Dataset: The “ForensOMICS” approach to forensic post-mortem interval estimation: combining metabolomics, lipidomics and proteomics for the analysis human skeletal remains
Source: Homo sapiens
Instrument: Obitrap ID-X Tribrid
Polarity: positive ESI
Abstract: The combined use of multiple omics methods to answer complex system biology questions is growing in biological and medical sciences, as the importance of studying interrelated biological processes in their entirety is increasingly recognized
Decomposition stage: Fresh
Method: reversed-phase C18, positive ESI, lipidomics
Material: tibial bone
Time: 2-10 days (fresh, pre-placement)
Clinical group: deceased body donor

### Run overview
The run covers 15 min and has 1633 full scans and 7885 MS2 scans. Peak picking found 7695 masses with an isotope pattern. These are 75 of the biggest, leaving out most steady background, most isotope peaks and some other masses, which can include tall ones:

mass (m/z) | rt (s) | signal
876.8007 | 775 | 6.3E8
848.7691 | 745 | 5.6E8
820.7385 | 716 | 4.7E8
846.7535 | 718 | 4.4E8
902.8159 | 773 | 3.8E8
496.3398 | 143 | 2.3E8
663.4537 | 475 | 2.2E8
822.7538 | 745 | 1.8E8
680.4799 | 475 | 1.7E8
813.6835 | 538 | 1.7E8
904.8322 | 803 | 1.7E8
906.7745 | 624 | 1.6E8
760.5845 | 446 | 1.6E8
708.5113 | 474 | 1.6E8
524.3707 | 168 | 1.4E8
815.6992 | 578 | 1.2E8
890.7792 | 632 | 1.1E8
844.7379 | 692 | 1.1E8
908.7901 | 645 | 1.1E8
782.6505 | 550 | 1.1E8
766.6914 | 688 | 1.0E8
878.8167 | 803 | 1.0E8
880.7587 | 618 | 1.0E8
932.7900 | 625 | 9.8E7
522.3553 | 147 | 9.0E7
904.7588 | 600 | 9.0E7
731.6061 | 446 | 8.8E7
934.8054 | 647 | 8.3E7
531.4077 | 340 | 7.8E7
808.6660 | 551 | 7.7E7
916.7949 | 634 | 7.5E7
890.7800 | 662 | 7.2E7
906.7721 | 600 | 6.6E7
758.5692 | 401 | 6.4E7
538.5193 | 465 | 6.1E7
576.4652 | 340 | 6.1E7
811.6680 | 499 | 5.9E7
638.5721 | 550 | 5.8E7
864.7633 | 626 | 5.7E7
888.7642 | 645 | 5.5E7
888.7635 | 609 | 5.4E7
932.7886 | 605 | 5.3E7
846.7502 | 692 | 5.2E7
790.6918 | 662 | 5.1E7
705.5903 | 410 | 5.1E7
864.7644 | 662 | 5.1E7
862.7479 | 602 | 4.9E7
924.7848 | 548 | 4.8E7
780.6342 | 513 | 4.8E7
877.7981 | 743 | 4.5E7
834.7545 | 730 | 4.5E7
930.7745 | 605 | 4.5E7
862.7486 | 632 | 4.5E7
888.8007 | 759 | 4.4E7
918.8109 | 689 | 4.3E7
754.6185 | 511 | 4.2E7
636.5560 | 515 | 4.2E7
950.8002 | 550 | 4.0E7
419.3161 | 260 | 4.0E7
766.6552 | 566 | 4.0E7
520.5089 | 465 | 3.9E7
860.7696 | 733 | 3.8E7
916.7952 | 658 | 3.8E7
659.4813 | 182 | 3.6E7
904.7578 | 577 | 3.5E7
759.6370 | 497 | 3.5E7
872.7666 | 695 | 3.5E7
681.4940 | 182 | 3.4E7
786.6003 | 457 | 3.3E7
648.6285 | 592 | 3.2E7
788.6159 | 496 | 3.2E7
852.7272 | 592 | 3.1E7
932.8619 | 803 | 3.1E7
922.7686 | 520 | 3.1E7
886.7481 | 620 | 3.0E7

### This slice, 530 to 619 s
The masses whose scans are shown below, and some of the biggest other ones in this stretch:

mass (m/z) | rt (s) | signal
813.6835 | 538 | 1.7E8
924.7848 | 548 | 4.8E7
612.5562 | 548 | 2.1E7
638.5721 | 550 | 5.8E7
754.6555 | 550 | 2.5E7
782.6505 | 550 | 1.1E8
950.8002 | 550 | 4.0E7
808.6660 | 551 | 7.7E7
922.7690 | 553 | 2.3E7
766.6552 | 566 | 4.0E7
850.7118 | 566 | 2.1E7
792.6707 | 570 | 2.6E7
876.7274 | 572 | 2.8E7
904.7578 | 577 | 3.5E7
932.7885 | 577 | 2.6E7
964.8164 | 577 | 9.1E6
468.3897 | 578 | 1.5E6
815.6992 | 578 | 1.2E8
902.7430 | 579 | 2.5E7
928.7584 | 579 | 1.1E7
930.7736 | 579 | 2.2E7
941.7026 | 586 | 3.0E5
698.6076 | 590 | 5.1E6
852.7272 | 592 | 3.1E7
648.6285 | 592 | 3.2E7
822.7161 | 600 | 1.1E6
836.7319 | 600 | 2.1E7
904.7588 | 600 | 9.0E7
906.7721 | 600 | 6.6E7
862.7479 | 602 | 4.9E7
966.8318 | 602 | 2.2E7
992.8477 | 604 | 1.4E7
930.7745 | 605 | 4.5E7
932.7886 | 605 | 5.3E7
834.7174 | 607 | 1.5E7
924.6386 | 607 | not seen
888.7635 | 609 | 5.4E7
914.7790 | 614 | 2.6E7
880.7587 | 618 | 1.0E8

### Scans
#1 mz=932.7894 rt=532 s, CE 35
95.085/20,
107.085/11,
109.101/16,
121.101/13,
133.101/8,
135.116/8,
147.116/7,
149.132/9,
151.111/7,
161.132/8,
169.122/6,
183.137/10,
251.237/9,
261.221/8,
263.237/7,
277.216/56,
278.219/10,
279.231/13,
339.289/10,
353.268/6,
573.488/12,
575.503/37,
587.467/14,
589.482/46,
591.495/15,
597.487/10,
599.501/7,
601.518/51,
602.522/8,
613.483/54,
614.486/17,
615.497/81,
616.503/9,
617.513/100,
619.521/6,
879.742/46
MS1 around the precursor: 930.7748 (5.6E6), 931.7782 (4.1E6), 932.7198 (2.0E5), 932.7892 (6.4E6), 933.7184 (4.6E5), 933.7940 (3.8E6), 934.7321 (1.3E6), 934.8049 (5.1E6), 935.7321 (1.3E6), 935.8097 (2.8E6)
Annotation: Likely formula C57H102O8 ([M+NH4]+, ion C57H106NO8+).
Annotated peaks:
- 95.085: C7H11+
- 107.085: C8H11+
- 109.101: C8H13+
- 121.101: C9H13+
- 133.101: C10H13+
- 135.116: C10H15+
- 147.116: C11H15+
- 149.132: C11H17+
- 151.111: C10H15O+
- 161.132: C12H17+
- 169.122: C10H17O2+
- 183.137: C11H19O2+
- 251.237: C17H31O+
- 261.221: C18H29O+
- 263.237: C18H31O+
- 277.216: C18H29O2+
- 279.231: C18H31O2+
- 339.289: C21H39O3+
- 353.268: C21H37O4+
- 573.488: C37H65O4+
- 575.503: C37H67O4+
- 587.467: C37H63O5+
- 589.482: C37H65O5+
- 591.495: C37H67O5+
- 599.501: C39H67O4+
- 601.518: C39H69O4+
- 615.497: C39H67O5+
- 617.513: C39H69O5+
- 879.742: C57H99O6+ (2 H2O + NH3 lost)

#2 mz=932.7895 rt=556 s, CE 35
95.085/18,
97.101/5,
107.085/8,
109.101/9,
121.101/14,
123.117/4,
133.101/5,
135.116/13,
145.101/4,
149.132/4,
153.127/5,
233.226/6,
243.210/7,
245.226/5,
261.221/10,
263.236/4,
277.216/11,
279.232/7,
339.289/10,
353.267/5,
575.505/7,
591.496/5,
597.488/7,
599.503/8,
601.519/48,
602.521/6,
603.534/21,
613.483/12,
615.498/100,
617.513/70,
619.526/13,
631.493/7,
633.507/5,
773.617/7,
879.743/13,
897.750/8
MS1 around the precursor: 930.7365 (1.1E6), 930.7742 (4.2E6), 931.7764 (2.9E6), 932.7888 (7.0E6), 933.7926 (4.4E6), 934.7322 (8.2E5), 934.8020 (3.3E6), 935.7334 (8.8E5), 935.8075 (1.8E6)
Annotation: Ion formula probably C57H106NO8+.
Annotated peaks:
- 95.085: C7H11+
- 97.101: C7H13+
- 107.085: C8H11+
- 109.101: C8H13+
- 121.101: C9H13+
- 123.117: C9H15+
- 133.101: C10H13+
- 135.116: C10H15+
- 145.101: C11H13+
- 149.132: C11H17+
- 153.127: C10H17O+
- 233.226: C17H29+
- 243.210: C18H27+
- 245.226: C18H29+
- 261.221: C18H29O+
- 263.236: C18H31O+
- 277.216: C18H29O2+
- 279.232: C18H31O2+
- 339.289: C21H39O3+
- 353.267: C21H37O4+
- 591.496: C37H67O5+
- 599.503: C39H67O4+
- 601.519: C39H69O4+
- 603.534: C39H71O4+
- 615.498: C39H67O5+
- 617.513: C39H69O5+
- 631.493: C39H67O6+
- 633.507: C39H69O6+
- 879.743: C57H99O6+ (2 H2O + NH3 lost)
- 897.750: C57H101O7+ (H2O + NH3 lost)

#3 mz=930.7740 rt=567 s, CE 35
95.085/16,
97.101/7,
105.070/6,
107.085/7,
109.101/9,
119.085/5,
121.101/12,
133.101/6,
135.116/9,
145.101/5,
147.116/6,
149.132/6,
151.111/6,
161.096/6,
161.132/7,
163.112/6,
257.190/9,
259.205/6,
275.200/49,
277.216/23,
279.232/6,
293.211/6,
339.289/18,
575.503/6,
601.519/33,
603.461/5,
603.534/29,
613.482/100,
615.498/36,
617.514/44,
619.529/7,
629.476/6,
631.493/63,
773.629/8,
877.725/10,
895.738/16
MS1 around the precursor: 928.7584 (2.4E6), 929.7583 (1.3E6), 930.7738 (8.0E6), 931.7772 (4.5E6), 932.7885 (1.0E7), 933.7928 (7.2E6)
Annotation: Ion formula probably C57H104NO8+.
Annotated peaks:
- 95.085: C7H11+
- 97.101: C7H13+
- 105.070: C8H9+
- 107.085: C8H11+
- 109.101: C8H13+
- 119.085: C9H11+
- 121.101: C9H13+
- 133.101: C10H13+
- 135.116: C10H15+
- 145.101: C11H13+
- 147.116: C11H15+
- 149.132: C11H17+
- 151.111: C10H15O+
- 161.096: C11H13O+
- 161.132: C12H17+
- 163.112: C11H15O+
- 257.190: C18H25O+
- 259.205: C18H27O+
- 275.200: C18H27O2+
- 277.216: C18H29O2+
- 279.232: C18H31O2+
- 293.211: C18H29O3+
- 339.289: C21H39O3+
- 575.503: C37H67O4+
- 601.519: C39H69O4+
- 603.461: C37H63O6+
- 603.534: C39H71O4+
- 613.482: C39H65O5+
- 615.498: C39H67O5+
- 617.514: C39H69O5+
- 619.529: C39H71O5+
- 629.476: C39H65O6+
- 631.493: C39H67O6+
- 773.629: C48H85O7+
- 877.725: C57H97O6+ (2 H2O + NH3 lost)
- 895.738: C57H99O7+ (H2O + NH3 lost)

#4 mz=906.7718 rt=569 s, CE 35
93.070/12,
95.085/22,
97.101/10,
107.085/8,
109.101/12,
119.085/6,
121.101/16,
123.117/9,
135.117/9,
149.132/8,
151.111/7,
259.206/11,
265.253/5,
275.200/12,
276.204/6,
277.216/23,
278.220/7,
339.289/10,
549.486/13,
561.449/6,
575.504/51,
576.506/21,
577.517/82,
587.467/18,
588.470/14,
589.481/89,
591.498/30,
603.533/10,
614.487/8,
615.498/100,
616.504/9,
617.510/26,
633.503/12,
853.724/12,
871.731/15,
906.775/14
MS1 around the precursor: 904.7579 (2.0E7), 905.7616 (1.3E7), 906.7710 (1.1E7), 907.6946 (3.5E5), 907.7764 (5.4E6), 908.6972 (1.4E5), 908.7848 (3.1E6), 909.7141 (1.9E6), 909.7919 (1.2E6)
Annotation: Ion formula probably C55H104NO8+. Class: Glycerolipids.
Annotated peaks:
- 93.070: C7H9+
- 95.085: C7H11+
- 97.101: C7H13+
- 107.085: C8H11+
- 109.101: C8H13+
- 119.085: C9H11+
- 121.101: C9H13+
- 123.117: C9H15+
- 135.117: C10H15+
- 149.132: C11H17+
- 151.111: C10H15O+
- 259.206: C18H27O+
- 265.253: C18H33O+
- 275.200: C18H27O2+
- 277.216: C18H29O2+
- 339.289: C21H39O3+
- 549.486: C35H65O4+
- 561.449: C35H61O5+
- 575.504: C37H67O4+
- 577.517: C37H69O4+
- 589.481: C37H65O5+
- 591.498: C37H67O5+
- 603.533: C39H71O4+
- 853.724: C55H97O6+ (2 H2O + NH3 lost)
- 906.775: C55H104NO8+ precursor

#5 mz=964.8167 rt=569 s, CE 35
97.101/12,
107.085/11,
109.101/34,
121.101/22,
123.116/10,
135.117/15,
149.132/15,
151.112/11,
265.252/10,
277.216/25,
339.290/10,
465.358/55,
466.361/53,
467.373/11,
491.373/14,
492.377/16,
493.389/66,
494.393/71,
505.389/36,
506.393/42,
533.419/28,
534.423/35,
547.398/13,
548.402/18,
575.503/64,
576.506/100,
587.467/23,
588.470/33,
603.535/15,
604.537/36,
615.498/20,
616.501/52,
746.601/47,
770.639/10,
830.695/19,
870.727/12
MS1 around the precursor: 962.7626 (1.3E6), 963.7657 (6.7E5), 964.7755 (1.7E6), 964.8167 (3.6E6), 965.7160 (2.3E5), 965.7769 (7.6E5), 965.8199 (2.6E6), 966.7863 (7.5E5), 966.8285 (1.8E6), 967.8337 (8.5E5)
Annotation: By mass alone: 151.112 C10H15O+, 149.132 C11H17+, 135.117 C10H15+, 123.116 C9H15+, 121.101 C9H13+, 109.101 C8H13+, 107.085 C8H11+, 97.101 C7H13+. Formula: undetermined. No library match.

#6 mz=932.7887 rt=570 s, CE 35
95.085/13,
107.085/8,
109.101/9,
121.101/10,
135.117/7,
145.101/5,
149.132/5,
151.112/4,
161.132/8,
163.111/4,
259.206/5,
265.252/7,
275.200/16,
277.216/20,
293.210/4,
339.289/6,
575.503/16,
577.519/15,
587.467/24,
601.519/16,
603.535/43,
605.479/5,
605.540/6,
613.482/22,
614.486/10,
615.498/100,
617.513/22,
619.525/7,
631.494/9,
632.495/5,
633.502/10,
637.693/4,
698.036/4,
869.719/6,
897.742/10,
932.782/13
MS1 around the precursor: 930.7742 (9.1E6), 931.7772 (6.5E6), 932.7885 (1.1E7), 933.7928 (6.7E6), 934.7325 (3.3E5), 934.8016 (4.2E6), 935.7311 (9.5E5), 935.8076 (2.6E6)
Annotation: Ion formula probably C57H106NO8+.
Annotated peaks:
- 95.085: C7H11+
- 107.085: C8H11+
- 109.101: C8H13+
- 121.101: C9H13+
- 135.117: C10H15+
- 145.101: C11H13+
- 149.132: C11H17+
- 151.112: C10H15O+
- 161.132: C12H17+
- 163.111: C11H15O+
- 259.206: C18H27O+
- 265.252: C18H33O+
- 275.200: C18H27O2+
- 277.216: C18H29O2+
- 293.210: C18H29O3+
- 339.289: C21H39O3+
- 575.503: C37H67O4+
- 577.519: C37H69O4+
- 587.467: C37H63O5+
- 601.519: C39H69O4+
- 603.535: C39H71O4+
- 605.479: C37H65O6+
- 615.498: C39H67O5+
- 617.513: C39H69O5+
- 631.494: C39H67O6+
- 869.719: C55H97O7+
- 932.782: C57H106NO8+ precursor

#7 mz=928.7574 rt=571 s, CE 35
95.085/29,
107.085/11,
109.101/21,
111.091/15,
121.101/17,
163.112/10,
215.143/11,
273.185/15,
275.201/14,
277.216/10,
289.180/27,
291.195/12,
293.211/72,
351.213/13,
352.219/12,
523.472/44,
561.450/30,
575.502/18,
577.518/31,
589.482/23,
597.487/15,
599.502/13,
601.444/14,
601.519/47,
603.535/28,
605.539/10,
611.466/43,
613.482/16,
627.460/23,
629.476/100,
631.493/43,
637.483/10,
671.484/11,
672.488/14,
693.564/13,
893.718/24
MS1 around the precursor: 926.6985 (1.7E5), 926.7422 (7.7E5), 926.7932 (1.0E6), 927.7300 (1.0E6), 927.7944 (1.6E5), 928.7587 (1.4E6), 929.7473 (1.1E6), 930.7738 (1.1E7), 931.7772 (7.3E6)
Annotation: Ion formula probably C57H102NO8+.
Annotated peaks:
- 95.085: C7H11+
- 107.085: C8H11+
- 109.101: C8H13+
- 121.101: C9H13+
- 163.112: C11H15O+
- 215.143: C15H19O+
- 273.185: C18H25O2+
- 275.201: C18H27O2+
- 277.216: C18H29O2+
- 289.180: C18H25O3+
- 291.195: C18H27O3+
- 293.211: C18H29O3+
- 352.219: C27H28+•
- 523.472: C33H63O4+
- 561.450: C35H61O5+
- 575.502: C37H67O4+
- 577.518: C37H69O4+
- 589.482: C37H65O5+
- 597.487: C39H65O4+
- 599.502: C39H67O4+
- 601.444: C37H61O6+
- 601.519: C39H69O4+
- 603.535: C39H71O4+
- 605.539: C38H71NO4+•
- 611.466: C39H63O5+
- 613.482: C39H65O5+
- 627.460: C39H63O6+
- 629.476: C39H65O6+
- 631.493: C39H67O6+
- 671.484: C41H67O7+
- 693.564: C42H77O7+
- 893.718: C57H97O7+ (H2O + NH3 lost)

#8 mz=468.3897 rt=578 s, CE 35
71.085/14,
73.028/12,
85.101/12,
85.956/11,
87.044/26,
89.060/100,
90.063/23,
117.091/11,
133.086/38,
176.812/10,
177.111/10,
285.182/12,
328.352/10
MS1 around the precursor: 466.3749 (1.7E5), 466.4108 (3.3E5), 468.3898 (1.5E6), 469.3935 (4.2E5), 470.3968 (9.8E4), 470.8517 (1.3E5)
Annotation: Ion formula probably C24H54NO7+. This spectrum alone may not be enough to confirm it.
Ranked candidates for C24H50O7 [M+NH4]+:
- CCCCCCCCCCOCC(C)OCC(C)OCCOCCOCCOCCO (in silico) (0.11)
- none of these (0.89)
Annotated peaks:
- 71.085: C5H11+
- 73.028: C3H5O2+
- 85.101: C6H13+
- 87.044: C4H7O2+
- 117.091: C6H13O2+

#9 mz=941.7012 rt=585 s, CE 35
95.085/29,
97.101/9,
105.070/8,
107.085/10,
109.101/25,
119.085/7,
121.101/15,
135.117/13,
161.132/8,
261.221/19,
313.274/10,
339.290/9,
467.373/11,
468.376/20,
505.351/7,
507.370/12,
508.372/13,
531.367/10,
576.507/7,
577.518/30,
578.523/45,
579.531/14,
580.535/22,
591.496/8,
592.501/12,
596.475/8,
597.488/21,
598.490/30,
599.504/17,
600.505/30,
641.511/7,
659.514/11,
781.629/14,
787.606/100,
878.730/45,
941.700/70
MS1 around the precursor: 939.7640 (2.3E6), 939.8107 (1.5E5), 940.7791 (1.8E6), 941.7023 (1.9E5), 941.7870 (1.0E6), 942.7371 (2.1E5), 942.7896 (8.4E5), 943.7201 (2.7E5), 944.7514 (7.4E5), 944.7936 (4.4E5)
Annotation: By mass alone: 161.132 C12H17+, 135.117 C10H15+, 121.101 C9H13+, 119.085 C9H11+, 109.101 C8H13+, 107.085 C8H11+, 105.070 C8H9+, 97.101 C7H13+, 95.085 C7H11+. Formula: undetermined. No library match. The spectrum may be mixed.

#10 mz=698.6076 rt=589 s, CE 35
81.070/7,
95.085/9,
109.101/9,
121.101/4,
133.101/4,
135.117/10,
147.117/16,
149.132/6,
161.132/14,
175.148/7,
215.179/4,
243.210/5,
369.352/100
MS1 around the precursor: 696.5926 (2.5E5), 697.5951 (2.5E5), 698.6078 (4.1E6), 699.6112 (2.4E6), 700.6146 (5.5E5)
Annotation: Likely formula C45H76O4 ([M+NH4]+, ion C45H80NO4+).
Annotated peaks:
- 81.070: C6H9+
- 95.085: C7H11+
- 109.101: C8H13+
- 121.101: C9H13+
- 133.101: C10H13+
- 135.117: C10H15+
- 147.117: C11H15+
- 149.132: C11H17+
- 161.132: C12H17+
- 175.148: C13H19+
- 215.179: C16H23+
- 243.210: C18H27+
- 369.352: C27H45+

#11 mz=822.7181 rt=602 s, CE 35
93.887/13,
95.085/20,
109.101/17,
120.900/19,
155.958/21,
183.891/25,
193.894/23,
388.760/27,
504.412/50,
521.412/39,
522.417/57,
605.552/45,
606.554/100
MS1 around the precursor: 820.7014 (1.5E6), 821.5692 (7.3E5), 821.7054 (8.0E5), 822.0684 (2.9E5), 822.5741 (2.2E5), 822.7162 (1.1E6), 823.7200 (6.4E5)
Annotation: Ion formula probably C50H96NO7+. A better scan would help confirm this.

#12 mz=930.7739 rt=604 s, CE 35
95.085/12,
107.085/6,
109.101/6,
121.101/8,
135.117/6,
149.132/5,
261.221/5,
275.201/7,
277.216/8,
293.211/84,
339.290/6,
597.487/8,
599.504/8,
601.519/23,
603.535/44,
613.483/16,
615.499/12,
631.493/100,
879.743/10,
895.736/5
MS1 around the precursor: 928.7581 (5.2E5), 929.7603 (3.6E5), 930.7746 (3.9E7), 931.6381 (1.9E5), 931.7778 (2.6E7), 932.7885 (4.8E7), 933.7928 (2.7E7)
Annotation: Level 3: C57H100O8 | [M+NH4]+ | TG 54:5;O2 or isomer. Sum composition; the individual chains are not resolved.
Annotated peaks:
- 293.211: C18H29O3+
- 339.290: C21H39O3+
- 601.519: C39H69O4+
- 603.535: C39H71O4+
- 613.483: C39H65O5+
- 631.493: C39H67O6+

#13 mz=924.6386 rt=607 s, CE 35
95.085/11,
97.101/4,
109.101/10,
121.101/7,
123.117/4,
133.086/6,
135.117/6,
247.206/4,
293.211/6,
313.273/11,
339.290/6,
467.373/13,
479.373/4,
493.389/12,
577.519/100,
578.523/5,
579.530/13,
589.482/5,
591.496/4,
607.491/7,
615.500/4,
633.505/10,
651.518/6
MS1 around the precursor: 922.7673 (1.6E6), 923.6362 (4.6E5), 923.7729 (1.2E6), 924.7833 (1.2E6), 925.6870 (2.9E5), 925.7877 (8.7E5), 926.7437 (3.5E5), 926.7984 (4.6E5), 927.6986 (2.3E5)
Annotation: By mass alone: 135.117 C10H15+, 133.086 C6H13O3+, 121.101 C9H13+, 109.101 C8H13+, 95.085 C7H11+. Formula: undetermined. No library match.

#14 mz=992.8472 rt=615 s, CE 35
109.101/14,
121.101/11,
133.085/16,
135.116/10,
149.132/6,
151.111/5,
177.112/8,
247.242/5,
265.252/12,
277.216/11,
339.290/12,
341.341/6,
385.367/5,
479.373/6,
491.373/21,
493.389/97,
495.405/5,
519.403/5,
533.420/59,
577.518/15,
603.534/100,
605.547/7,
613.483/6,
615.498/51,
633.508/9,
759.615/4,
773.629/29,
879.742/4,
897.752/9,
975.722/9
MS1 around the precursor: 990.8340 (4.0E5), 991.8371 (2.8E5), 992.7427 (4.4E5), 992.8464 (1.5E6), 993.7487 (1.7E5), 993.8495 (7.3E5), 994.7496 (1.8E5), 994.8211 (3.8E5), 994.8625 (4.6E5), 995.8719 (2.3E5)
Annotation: By mass alone: 149.132 C11H17+, 135.116 C10H15+, 133.085 C6H13O3+, 121.101 C9H13+, 109.101 C8H13+. Often a marker: 133.085 (polyethylene glycol unit); isomers are possible. Formula: undetermined. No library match.

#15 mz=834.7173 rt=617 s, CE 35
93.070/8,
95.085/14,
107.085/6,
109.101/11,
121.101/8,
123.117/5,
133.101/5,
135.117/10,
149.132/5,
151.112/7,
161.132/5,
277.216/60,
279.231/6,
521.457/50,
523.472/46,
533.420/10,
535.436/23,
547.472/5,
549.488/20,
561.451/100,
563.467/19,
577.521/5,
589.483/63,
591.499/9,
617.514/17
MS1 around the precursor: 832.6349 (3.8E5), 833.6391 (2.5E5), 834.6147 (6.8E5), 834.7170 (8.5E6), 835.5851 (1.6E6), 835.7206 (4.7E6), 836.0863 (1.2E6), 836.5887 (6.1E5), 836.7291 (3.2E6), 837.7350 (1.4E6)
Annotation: Ion formula probably C51H96NO7+.
Annotated peaks:
- 93.070: C7H9+
- 95.085: C7H11+
- 107.085: C8H11+
- 109.101: C8H13+
- 121.101: C9H13+
- 123.117: C9H15+
- 133.101: C10H13+
- 135.117: C10H15+
- 149.132: C11H17+
- 151.112: C10H15O+
- 161.132: C12H17+
- 277.216: C18H29O2+
- 279.231: C18H31O2+
- 521.457: C33H61O4+
- 523.472: C33H63O4+
- 533.420: C33H57O5+
- 535.436: C33H59O5+
- 547.472: C35H63O4+
- 549.488: C35H65O4+
- 561.451: C35H61O5+
- 563.467: C35H63O5+
- 589.483: C37H65O5+
- 591.499: C37H67O5+
- 617.514: C39H69O5+

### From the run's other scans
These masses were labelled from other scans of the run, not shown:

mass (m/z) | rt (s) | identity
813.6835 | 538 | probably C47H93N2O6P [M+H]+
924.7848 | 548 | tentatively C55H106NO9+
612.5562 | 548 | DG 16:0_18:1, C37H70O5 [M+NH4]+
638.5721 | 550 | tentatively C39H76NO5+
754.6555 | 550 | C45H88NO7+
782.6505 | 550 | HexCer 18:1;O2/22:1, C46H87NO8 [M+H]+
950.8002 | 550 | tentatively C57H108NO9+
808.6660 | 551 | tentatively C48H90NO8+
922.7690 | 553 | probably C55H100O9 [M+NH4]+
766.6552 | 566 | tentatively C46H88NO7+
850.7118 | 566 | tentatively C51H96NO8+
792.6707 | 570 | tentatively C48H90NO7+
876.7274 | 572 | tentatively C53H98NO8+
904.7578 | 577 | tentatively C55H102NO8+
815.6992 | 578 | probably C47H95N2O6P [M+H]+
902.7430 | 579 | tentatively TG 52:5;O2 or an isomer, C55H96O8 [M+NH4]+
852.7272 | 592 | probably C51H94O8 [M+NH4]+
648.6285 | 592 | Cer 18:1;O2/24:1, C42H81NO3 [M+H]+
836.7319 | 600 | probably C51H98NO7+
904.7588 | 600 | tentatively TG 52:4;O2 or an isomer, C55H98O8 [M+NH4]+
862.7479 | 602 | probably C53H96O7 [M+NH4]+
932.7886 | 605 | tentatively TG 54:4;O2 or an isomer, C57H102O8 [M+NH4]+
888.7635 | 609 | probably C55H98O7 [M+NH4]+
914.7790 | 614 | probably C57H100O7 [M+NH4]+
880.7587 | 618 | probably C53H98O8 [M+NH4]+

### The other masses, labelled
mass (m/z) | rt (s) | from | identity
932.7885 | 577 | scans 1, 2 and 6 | probably C57H102O8 [M+NH4]+
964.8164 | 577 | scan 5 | unknown
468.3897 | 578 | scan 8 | tentatively C24H54NO7+
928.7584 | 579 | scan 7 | tentatively C57H102NO8+
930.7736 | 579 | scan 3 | tentatively C57H104NO8+
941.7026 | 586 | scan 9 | unknown
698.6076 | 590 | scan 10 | probably C45H76O4 [M+NH4]+
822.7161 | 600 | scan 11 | tentatively C50H96NO7+
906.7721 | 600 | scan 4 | tentatively C55H104NO8+
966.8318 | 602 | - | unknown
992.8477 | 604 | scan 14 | unknown
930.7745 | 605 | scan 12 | tentatively TG 54:5;O2 or an isomer, C57H100O8 [M+NH4]+
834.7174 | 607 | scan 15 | tentatively C51H96NO7+
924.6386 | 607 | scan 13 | unknown